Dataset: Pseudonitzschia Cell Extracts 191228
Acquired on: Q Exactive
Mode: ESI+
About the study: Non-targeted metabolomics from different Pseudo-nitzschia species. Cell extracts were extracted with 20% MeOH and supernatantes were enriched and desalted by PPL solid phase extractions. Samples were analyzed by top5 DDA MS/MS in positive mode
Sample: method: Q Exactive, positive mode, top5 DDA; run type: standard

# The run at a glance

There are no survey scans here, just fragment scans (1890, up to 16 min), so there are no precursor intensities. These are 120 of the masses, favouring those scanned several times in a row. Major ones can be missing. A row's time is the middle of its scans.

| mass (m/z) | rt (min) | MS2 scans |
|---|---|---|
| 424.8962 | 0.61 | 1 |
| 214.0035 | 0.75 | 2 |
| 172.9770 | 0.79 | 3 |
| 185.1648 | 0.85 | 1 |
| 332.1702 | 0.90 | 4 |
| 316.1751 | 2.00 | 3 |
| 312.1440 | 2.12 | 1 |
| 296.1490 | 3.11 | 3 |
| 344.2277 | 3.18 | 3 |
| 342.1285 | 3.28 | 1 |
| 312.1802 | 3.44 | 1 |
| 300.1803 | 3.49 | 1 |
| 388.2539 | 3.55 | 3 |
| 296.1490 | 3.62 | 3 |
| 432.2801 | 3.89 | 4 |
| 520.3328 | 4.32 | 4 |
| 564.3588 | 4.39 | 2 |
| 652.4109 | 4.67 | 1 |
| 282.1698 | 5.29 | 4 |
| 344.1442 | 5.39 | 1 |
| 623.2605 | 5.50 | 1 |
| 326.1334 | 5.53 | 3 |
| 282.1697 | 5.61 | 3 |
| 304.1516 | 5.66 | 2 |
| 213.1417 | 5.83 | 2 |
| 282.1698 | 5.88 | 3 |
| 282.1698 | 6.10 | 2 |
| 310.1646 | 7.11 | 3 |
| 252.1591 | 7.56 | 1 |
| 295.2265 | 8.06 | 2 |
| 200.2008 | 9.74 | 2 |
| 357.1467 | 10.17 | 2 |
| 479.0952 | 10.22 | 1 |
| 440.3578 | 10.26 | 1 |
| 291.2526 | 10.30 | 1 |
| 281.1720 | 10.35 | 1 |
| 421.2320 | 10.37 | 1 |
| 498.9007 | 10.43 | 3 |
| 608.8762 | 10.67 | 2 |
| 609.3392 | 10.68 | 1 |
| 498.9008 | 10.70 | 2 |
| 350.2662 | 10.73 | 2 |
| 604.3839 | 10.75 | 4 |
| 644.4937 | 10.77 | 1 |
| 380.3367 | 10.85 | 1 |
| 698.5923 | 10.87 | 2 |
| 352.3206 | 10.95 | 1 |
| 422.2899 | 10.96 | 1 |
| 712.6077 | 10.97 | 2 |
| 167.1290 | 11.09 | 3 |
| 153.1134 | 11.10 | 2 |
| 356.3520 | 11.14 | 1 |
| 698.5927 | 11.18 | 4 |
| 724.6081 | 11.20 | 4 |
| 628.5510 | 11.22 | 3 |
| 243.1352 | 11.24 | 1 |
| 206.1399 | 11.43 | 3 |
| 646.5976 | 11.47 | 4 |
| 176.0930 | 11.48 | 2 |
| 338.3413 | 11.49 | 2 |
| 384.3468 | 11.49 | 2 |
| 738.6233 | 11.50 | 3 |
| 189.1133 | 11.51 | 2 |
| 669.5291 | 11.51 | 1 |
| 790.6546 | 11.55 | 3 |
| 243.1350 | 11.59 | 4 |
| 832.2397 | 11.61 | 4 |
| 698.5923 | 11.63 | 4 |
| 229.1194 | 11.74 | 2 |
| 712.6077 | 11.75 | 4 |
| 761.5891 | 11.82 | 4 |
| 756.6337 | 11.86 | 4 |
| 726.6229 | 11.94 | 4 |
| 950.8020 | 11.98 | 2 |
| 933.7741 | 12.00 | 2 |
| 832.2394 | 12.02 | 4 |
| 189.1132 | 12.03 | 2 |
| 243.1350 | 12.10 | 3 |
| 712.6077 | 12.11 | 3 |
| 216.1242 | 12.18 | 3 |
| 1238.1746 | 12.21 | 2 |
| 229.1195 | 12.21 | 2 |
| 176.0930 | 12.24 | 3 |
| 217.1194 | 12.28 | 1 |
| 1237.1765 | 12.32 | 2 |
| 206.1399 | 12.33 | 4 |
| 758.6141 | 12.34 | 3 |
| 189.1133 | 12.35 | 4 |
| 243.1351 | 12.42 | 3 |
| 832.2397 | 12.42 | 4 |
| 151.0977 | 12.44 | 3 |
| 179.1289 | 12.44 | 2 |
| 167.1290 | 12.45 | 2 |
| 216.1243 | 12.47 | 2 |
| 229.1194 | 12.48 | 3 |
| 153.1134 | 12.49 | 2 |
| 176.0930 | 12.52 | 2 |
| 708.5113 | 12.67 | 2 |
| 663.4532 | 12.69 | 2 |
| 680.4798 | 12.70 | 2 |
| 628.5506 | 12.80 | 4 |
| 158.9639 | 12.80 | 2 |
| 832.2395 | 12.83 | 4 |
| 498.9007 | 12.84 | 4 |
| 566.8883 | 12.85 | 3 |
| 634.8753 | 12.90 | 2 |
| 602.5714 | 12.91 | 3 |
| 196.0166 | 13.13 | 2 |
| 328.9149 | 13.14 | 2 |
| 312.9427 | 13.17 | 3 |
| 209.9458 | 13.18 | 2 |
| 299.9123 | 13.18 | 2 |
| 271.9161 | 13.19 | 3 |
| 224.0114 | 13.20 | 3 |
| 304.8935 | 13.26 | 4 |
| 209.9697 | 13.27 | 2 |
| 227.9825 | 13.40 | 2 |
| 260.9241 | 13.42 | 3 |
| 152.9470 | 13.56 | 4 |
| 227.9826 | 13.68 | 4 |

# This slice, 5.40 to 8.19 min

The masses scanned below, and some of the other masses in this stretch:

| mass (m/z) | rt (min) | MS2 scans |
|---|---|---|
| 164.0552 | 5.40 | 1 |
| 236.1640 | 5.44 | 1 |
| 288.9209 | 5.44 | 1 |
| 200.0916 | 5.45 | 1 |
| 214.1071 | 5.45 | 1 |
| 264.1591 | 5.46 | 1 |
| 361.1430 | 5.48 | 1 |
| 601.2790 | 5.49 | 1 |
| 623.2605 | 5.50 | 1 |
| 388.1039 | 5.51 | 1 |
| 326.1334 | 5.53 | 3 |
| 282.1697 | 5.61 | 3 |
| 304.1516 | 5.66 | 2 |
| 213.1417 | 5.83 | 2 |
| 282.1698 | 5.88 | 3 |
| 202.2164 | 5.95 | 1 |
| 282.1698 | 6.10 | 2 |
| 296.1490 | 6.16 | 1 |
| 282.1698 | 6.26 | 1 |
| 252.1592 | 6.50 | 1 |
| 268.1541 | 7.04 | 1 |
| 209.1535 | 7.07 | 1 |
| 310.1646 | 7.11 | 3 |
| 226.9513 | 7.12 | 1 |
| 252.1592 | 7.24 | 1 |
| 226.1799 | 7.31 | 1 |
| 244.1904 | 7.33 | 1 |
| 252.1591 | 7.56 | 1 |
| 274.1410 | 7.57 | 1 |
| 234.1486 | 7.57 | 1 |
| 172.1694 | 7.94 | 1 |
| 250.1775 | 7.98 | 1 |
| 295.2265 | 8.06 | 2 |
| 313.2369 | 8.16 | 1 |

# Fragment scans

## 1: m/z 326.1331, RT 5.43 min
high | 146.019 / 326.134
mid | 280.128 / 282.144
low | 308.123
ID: Losses from the precursor: CO2 to 282.144, CH2O2 to 280.128.

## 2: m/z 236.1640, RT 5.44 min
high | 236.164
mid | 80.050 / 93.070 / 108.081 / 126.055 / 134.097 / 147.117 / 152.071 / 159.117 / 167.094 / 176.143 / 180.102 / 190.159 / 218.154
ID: The ion is C14H22NO2+.
Annotated peaks:
80.050 C5H6N+
93.070 C7H9+
108.081 C7H10N+
126.055 C6H8NO2+
134.097 C9H12N+
147.117 C11H15+ (C3H7NO2 lost)
152.071 C8H10NO2+ (C6H12 lost)
159.117 C12H15+ (C2H7NO2 lost)
167.094 C9H13NO2+•
176.143 C12H18N+ (C2H4O2 lost)
180.102 C10H14NO2+ (C4H8 lost)
190.159 C13H20N+ (CH2O2 lost)
218.154 C14H20NO+ (H2O lost)
236.164 C14H22NO2+ (precursor)

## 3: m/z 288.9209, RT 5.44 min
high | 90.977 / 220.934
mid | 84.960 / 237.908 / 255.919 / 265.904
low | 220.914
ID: Reads as inorganic or metal-containing ion.

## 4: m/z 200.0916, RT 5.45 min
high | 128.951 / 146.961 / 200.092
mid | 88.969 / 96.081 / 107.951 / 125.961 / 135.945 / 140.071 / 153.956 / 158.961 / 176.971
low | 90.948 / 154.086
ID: Reads as inorganic or metal-containing ion.

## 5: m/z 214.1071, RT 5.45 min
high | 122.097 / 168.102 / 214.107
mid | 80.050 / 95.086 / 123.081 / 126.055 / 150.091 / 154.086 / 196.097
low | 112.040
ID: Neutral formula C10H15NO4 ([M+H]+); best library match kainic acid, SMILES C1(CC(=O)O)C(C(=C)C)CNC1C(=O)O. A positional isomer or stereoisomer could give the same spectrum. Belongs to Organic acids and derivatives / Carboxylic acids and derivatives.
Annotated peaks:
80.050 C5H6N+
95.086 C7H11+
112.040 C5H6NO2+
122.097 C8H12N+ (C2H4O4 lost)
123.081 C8H11O+ (C2H5NO3 lost)
126.055 C6H8NO2+ (C4H8O2 lost)
150.091 C9H12NO+ (CH2O2 + H2O lost)
154.086 C8H12NO2+ from *C1C(C(=C)C)CNC1C(=O)O
168.102 C9H14NO2+ (CH2O2 lost)
196.097 C10H14NO3+ (H2O lost)
214.107 C10H16NO4+ (precursor)

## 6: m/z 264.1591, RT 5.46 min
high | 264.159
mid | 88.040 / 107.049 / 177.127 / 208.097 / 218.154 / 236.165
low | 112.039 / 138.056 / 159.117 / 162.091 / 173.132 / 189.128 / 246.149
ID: The ion is C15H22NO3+.
Annotated peaks:
88.040 C3H6NO2+
107.049 C7H7O+
112.039 C5H6NO2+
138.056 C7H8NO2+
159.117 C12H15+
162.091 C10H12NO+
173.132 C13H17+ (C2H5NO3 lost)
177.127 C12H17O+ (C3H5NO2 lost)
189.128 C13H17O+ (C2H5NO2 lost)
208.097 C11H14NO3+ (C4H8 lost)
218.154 C14H20NO+ (CH2O2 lost)
236.165 C14H22NO2+ (CO lost)
246.149 C15H20NO2+ (H2O lost)
264.159 C15H22NO3+ (precursor)

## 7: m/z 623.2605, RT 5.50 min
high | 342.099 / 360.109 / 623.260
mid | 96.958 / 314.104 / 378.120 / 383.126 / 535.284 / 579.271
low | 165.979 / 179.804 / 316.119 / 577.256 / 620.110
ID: Formula candidates: C28H44N2NaO10S+ 0.66. Top candidate: [M+Na]+ of C28H44N2O10S. If C28H44N2NaO10S+: fragments: 579.271 C27H44N2NaO8S+, 577.256 C27H42N2NaO8S+, 383.126 C15H24N2NaO6S+, 360.109 C13H23NNaO7S+, 316.119 C17H18NO5+, 314.104 C12H21NNaO5S+, 165.979 CH5NNaO5S+.

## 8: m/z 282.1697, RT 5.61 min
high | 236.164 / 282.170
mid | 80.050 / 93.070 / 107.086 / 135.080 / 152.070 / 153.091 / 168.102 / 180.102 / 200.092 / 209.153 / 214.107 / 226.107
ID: Tentatively Dainic Acid A, CC(C)=CCC=C(C)C1CNC(C(=O)O)C1CC(=O)O (C15H23NO4, [M+H]+). Likely class: Carboxylic acids and derivatives.
Annotated peaks:
80.050 C5H6N+
93.070 C7H9+
107.086 C8H11+
135.080 C9H11O+
152.070 C8H10NO2+
153.091 C9H13O2+
168.102 C9H14NO2+
180.102 C10H14NO2+
200.092 C9H14NO4+ (C6H10 lost)
209.153 C13H21O2+ (C2H3NO2 lost)
214.107 C10H16NO4+ (C5H8 lost)
226.107 C11H16NO4+ (C4H8 lost)
236.164 C14H22NO2+ (CH2O2 lost)
282.170 C15H24NO4+ (precursor)
Possible structures for C15H23NO4 [M+H]+ (probability):
Dainic Acid A, CC(C)=CCC=C(C)C1CNC(C(=O)O)C1CC(=O)O: 0.56
other: 0.44

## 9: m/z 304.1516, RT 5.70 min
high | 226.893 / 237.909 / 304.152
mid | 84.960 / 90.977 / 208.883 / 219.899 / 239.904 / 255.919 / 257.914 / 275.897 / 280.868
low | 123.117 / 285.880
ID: Comes out with scan 8, and together they fit one molecule, C15H23NO4, as [M+H]+ there and [M+Na]+ here. That would make the ion C15H23NNaO4+.

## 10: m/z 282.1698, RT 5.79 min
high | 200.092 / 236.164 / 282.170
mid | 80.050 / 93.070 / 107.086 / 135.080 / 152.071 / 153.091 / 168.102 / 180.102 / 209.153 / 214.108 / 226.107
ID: [M+H]+, C15H23NO4, CC(C)=CCC=C(C)C1CNC(C(=O)O)C1CC(=O)O, Dainic Acid A [level 2]. Compound class: Organic acids and derivatives / Carboxylic acids and derivatives.
Annotated peaks:
80.050 C5H6N+
93.070 C7H9+
107.086 C8H11+
135.080 C9H11O+
152.071 C8H10NO2+
153.091 C9H13O2+
168.102 C9H14NO2+
180.102 C10H14NO2+
200.092 C9H14NO4+ (C6H10 lost)
209.153 C13H21O2+ (C2H3NO2 lost)
214.108 C10H16NO4+ from *C=C(C)C1CNC(C(=O)O)C1CC(=O)O
226.107 C11H16NO4+ from *CC=C(C)C1CNC(C(=O)O)C1CC(=O)O
236.164 C14H22NO2+ (CH2O2 lost)
282.170 C15H24NO4+ (precursor)

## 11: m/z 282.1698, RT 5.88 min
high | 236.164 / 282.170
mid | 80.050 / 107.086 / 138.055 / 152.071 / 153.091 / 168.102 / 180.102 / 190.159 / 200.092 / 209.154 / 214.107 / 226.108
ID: C15H23NO4, seen as [M+H]+. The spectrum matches Dainic Acid A, CC(C)=CCC=C(C)C1CNC(C(=O)O)C1CC(=O)O (MSI level 2). Isomers are not excluded. (Organic acids and derivatives / Carboxylic acids and derivatives).
Annotated peaks:
80.050 C5H6N+
107.086 C8H11+
138.055 C7H8NO2+
152.071 C8H10NO2+
153.091 C9H13O2+
168.102 C9H14NO2+
180.102 C10H14NO2+
190.159 C13H20N+ (C2H4O4 lost)
200.092 C9H14NO4+ (C6H10 lost)
209.154 C13H21O2+ (C2H3NO2 lost)
214.107 C10H16NO4+ from *C=C(C)C1CNC(C(=O)O)C1CC(=O)O
226.108 C11H16NO4+ from *CC=C(C)C1CNC(C(=O)O)C1CC(=O)O
236.164 C14H22NO2+ (CH2O2 lost)
282.170 C15H24NO4+ (precursor)

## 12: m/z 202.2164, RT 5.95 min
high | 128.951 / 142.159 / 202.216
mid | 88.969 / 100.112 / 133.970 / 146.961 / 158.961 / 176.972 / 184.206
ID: Tentative composition C12H28NO+. The call may need more than this one scan.
Annotated peaks:
100.112 C6H14N+
142.159 C9H20N+ (C3H8O lost)
184.206 C12H26N+ (H2O lost)
202.216 C12H28NO+ (precursor)

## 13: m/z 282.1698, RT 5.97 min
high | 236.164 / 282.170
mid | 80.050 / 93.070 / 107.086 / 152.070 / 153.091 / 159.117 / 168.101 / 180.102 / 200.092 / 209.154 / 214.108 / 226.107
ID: [M+H]+, C15H23NO4, CC(=CCC=C(C)C)C1CNC(C(=O)O)C1CC(=O)O, Dainic Acid A [level 2] Stereochemistry is not determined. Class: Organic acids and derivatives / Carboxylic acids and derivatives.
Annotated peaks:
80.050 C5H6N+
93.070 C7H9+
107.086 C8H11+
152.070 C8H10NO2+
153.091 C9H13O2+
159.117 C12H15+
168.101 C9H14NO2+
180.102 C10H14NO2+
200.092 C9H14NO4+ (C6H10 lost)
209.154 C13H21O2+ (C2H3NO2 lost)
214.108 C10H16NO4+ from *C=C(C)C1CNC(C(=O)O)C1CC(=O)O
226.107 C11H16NO4+ from *CC=C(C)C1CNC(C(=O)O)C1CC(=O)O
236.164 C14H22NO2+ (CH2O2 lost)
282.170 C15H24NO4+ (precursor)

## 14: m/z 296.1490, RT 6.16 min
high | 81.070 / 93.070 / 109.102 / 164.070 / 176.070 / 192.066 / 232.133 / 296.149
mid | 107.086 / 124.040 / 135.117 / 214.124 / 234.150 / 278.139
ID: The ion is C15H22NO5+.
Annotated peaks:
81.070 C6H9+
93.070 C7H9+
107.086 C8H11+
109.102 C8H13+
124.040 C6H6NO2+
135.117 C10H15+
164.070 C9H10NO2+
176.070 C10H10NO2+
192.066 C10H10NO3+
214.124 C14H16NO+
232.133 C14H18NO2+ (CH2O2 + H2O lost)
234.150 C14H20NO2+ (CH2O3 lost)
278.139 C15H20NO4+ (H2O lost)
296.149 C15H22NO5+ (precursor)

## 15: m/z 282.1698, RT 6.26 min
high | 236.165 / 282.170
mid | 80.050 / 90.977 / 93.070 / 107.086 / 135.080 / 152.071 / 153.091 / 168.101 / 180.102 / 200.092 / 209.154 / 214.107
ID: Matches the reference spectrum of Dainic Acid A. Formula C15H23NO4, ion [M+H]+, structure CC(C)=CCC=C(C)C1CNC(C(=O)O)C1CC(=O)O. Isomers are not excluded. Belongs to Carboxylic acids and derivatives.
Annotated peaks:
80.050 C5H6N+
93.070 C7H9+
107.086 C8H11+
135.080 C9H11O+
152.071 C8H10NO2+
153.091 C9H13O2+
168.101 C9H14NO2+
180.102 C10H14NO2+
200.092 C9H14NO4+ (C6H10 lost)
209.154 C13H21O2+ (C2H3NO2 lost)
214.107 C10H16NO4+ from *C=C(C)C1CNC(C(=O)O)C1CC(=O)O
236.165 C14H22NO2+ (CH2O2 lost)
282.170 C15H24NO4+ (precursor)

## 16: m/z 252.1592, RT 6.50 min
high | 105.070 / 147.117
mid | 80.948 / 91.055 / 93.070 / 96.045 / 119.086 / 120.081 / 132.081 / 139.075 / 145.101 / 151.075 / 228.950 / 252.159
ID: The ion is C14H22NO3+.
Annotated peaks:
91.055 C7H7+
93.070 C7H9+
96.045 C5H6NO+
105.070 C8H9+
119.086 C9H11+
120.081 C8H10N+
132.081 C9H10N+
139.075 C8H11O2+
145.101 C11H13+
147.117 C11H15+
151.075 C9H11O2+
252.159 C14H22NO3+ (precursor)

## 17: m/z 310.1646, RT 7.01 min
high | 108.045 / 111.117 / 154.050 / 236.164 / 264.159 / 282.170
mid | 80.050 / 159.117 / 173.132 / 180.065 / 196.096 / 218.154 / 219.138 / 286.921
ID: The ion is C16H24NO5+.
Annotated peaks:
80.050 C5H6N+
108.045 C6H6NO+
111.117 C8H15+
154.050 C7H8NO3+
159.117 C12H15+
173.132 C13H17+
180.065 C9H10NO3+
196.096 C10H14NO3+
218.154 C14H20NO+ (C2H4O4 lost)
219.138 C14H19O2+ (C2H5NO3 lost)
236.164 C14H22NO2+ (C2H2O3 lost)
264.159 C15H22NO3+ (CH2O2 lost)
282.170 C15H24NO4+ (CO lost)

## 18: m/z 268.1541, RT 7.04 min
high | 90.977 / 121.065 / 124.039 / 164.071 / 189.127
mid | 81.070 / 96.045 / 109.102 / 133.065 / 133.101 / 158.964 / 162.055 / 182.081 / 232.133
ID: Likely formula C14H21NO4 ([M+H]+, ion C14H22NO4+).
Annotated peaks:
81.070 C6H9+
96.045 C5H6NO+
109.102 C8H13+
121.065 C8H9O+
124.039 C6H6NO2+
133.065 C9H9O+
133.101 C10H13+
164.071 C9H10NO2+
182.081 C9H12NO3+ (C5H10O lost)
189.127 C13H17O+ (CH5NO3 lost)
232.133 C14H18NO2+ (2 H2O lost)

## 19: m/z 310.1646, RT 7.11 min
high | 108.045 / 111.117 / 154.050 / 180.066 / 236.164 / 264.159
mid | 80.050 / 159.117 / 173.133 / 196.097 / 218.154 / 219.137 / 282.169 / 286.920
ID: The ion is C16H24NO5+.
Annotated peaks:
80.050 C5H6N+
108.045 C6H6NO+
111.117 C8H15+
154.050 C7H8NO3+
159.117 C12H15+
173.133 C13H17+
180.066 C9H10NO3+
196.097 C10H14NO3+
218.154 C14H20NO+ (C2H4O4 lost)
236.164 C14H22NO2+ (C2H2O3 lost)
264.159 C15H22NO3+ (CH2O2 lost)

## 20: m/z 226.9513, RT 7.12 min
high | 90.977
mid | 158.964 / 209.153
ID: Reads as salt cluster ion.

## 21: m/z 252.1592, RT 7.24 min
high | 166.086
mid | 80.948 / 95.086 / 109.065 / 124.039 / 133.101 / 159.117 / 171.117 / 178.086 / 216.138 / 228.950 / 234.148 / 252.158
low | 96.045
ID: Likely formula C14H21NO3 ([M+H]+, ion C14H22NO3+).
Annotated peaks:
95.086 C7H11+
96.045 C5H6NO+
109.065 C7H9O+
124.039 C6H6NO2+
133.101 C10H13+
159.117 C12H15+ (C2H7NO3 lost)
166.086 C9H12NO2+ (C5H10O lost)
171.117 C13H15+
178.086 C10H12NO2+ (C4H10O lost)
252.158 C14H22NO3+ (precursor)

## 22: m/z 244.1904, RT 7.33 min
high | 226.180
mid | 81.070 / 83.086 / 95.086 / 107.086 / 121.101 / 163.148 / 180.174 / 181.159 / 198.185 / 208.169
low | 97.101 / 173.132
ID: Likely formula C13H25NO3 ([M+H]+, ion C13H26NO3+). Likely class: Fatty Acyls.
Annotated peaks:
81.070 C6H9+
83.086 C6H11+
95.086 C7H11+
97.101 C7H13+
107.086 C8H11+
121.101 C9H13+
163.148 C12H19+
173.132 C13H17+
180.174 C12H22N+ (CH2O2 + H2O lost)
181.159 C12H21O+ (CH5NO2 lost)
198.185 C12H24NO+ (CH2O2 lost)
226.180 C13H24NO2+ (H2O lost)
Possible structures for C13H25NO3 [M+H]+ (probability):
13-amino-13-oxotridecanoic acid, NC(=O)CCCCCCCCCCCC(=O)O (in silico): 0.21
other: 0.79

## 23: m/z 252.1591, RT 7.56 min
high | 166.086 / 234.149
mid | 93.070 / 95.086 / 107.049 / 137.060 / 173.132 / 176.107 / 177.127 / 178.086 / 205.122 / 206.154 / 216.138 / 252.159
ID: Likely formula C14H21NO3 ([M+H]+, ion C14H22NO3+).
Annotated peaks:
93.070 C7H9+
95.086 C7H11+
107.049 C7H7O+
137.060 C8H9O2+
166.086 C9H12NO2+ (C5H10O lost)
173.132 C13H17+ (CH5NO3 lost)
176.107 C11H14NO+ (C3H8O2 lost)
177.127 C12H17O+ (C2H5NO2 lost)
178.086 C10H12NO2+ (C4H10O lost)
205.122 C13H17O2+ (CH5NO lost)
206.154 C13H20NO+ (CH2O2 lost)
216.138 C14H18NO+ (2 H2O lost)
234.149 C14H20NO2+ (H2O lost)
252.159 C14H22NO3+ (precursor)

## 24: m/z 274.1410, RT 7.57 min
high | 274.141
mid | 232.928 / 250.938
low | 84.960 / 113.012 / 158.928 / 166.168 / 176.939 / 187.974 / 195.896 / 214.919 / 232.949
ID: Appears at about the same time as scan 23, and together they fit one molecule, C14H21NO3, as [M+H]+ there and [M+Na]+ here. The ion is then C14H21NNaO3+.

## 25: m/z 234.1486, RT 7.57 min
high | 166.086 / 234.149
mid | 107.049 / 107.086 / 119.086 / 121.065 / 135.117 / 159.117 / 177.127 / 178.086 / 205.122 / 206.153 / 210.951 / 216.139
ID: Appears at about the same time as scan 23, and together they fit one molecule, C14H21NO3, as [M+H]+ there and [M+H-H2O]+ here. The ion is then C14H20NO2+.
Annotated peaks:
107.049 C7H7O+
107.086 C8H11+
119.086 C9H11+
121.065 C8H9O+
135.117 C10H15+ (C4H5NO2 lost)
159.117 C12H15+ (C2H5NO2 lost)
166.086 C9H12NO2+ (C5H8 lost)
177.127 C12H17O+ (C2H3NO lost)
178.086 C10H12NO2+ (C4H8 lost)
205.122 C13H17O2+ (CH3N lost)
216.139 C14H18NO+ (H2O lost)
234.149 C14H20NO2+ (precursor)

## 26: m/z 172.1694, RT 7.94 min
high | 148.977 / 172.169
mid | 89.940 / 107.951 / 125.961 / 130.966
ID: Tentative composition C10H22NO+. Much of the strong signal is not assigned to this ion.

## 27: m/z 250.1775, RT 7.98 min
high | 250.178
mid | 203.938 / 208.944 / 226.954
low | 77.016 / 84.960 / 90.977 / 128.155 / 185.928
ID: Reads as inorganic or metal-containing ion.

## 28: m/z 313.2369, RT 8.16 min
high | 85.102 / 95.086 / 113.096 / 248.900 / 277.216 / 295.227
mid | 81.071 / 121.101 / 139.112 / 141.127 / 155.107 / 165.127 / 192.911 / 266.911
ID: The ion is C18H33O4+.
Annotated peaks:
81.071 C6H9+
85.102 C6H13+
95.086 C7H11+
113.096 C7H13O+
121.101 C9H13+
139.112 C9H15O+
141.127 C9H17O+
155.107 C9H15O2+
165.127 C11H17O+
277.216 C18H29O2+ (2 H2O lost)
295.227 C18H31O3+ (H2O lost)

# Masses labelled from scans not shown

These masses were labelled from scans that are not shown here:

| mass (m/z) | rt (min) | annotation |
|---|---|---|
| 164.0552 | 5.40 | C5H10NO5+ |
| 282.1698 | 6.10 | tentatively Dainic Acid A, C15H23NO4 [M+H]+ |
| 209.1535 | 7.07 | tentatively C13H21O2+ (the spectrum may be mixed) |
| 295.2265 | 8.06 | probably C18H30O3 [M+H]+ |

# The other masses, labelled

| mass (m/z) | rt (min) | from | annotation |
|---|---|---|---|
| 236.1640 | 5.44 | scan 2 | C14H22NO2+ |
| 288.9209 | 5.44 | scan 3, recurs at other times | probably an inorganic or metal-containing ion (perhaps background, or a peak's tail) |
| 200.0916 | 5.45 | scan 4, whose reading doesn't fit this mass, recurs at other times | unknown (perhaps background, or a peak's tail) |
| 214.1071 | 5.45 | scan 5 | putatively kainic acid, C10H15NO4 [M+H]+ |
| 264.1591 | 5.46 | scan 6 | C15H22NO3+ |
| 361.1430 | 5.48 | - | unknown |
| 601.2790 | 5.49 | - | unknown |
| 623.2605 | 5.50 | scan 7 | unknown |
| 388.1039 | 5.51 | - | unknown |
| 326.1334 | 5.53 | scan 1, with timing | probably [M+2Na-H]+ of the molecule that gives 282.1697 (tentatively Dainic Acid A) |
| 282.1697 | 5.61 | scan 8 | tentatively Dainic Acid A, C15H23NO4 [M+H]+ |
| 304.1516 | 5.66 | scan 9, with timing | probably [M+Na]+ of the molecule that gives 282.1697 (tentatively Dainic Acid A) |
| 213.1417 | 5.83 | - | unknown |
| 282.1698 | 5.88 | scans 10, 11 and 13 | putatively Dainic Acid A, C15H23NO4 [M+H]+ |
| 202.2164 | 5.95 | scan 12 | tentatively C12H28NO+ |
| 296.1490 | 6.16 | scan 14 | C15H22NO5+ |
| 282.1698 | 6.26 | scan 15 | putatively Dainic Acid A, C15H23NO4 [M+H]+ |
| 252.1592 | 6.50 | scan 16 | C14H22NO3+ |
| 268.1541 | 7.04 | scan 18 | probably C14H21NO4 [M+H]+ |
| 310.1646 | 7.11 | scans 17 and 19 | C16H24NO5+ |
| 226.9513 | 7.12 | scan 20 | probably a salt cluster ion |
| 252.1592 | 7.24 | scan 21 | probably C14H21NO3 [M+H]+ |
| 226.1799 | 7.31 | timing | probably [M+H-H2O]+ of the molecule that gives 244.1904 (C13H25NO3) |
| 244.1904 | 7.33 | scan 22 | probably C13H25NO3 [M+H]+ |
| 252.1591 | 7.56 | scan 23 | probably C14H21NO3 [M+H]+ |
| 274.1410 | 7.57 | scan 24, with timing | probably [M+Na]+ of the molecule that gives 252.1591 (C14H21NO3) |
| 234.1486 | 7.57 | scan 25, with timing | probably [M+H-H2O]+ of the molecule that gives 252.1591 (C14H21NO3) |
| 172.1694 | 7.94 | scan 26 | tentatively C10H22NO+ (the spectrum may be mixed) |
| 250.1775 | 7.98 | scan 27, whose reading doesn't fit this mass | unknown |
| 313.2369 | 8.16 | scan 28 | C18H33O4+ |

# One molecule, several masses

- At 5.61 min, 3 masses probably come from one molecule, tentatively Dainic Acid A (C15H23NO4): 282.1697 [M+H]+, 304.1516 [M+Na]+ and 326.1334 [M+2Na-H]+.
- At 7.33 min, 2 masses probably come from one molecule, C13H25NO3: 244.1904 [M+H]+ and 226.1799 [M+H-H2O]+.
- At 7.56 min, 3 masses probably come from one molecule, C14H21NO3: 252.1591 [M+H]+, 274.1410 [M+Na]+ and 234.1486 [M+H-H2O]+.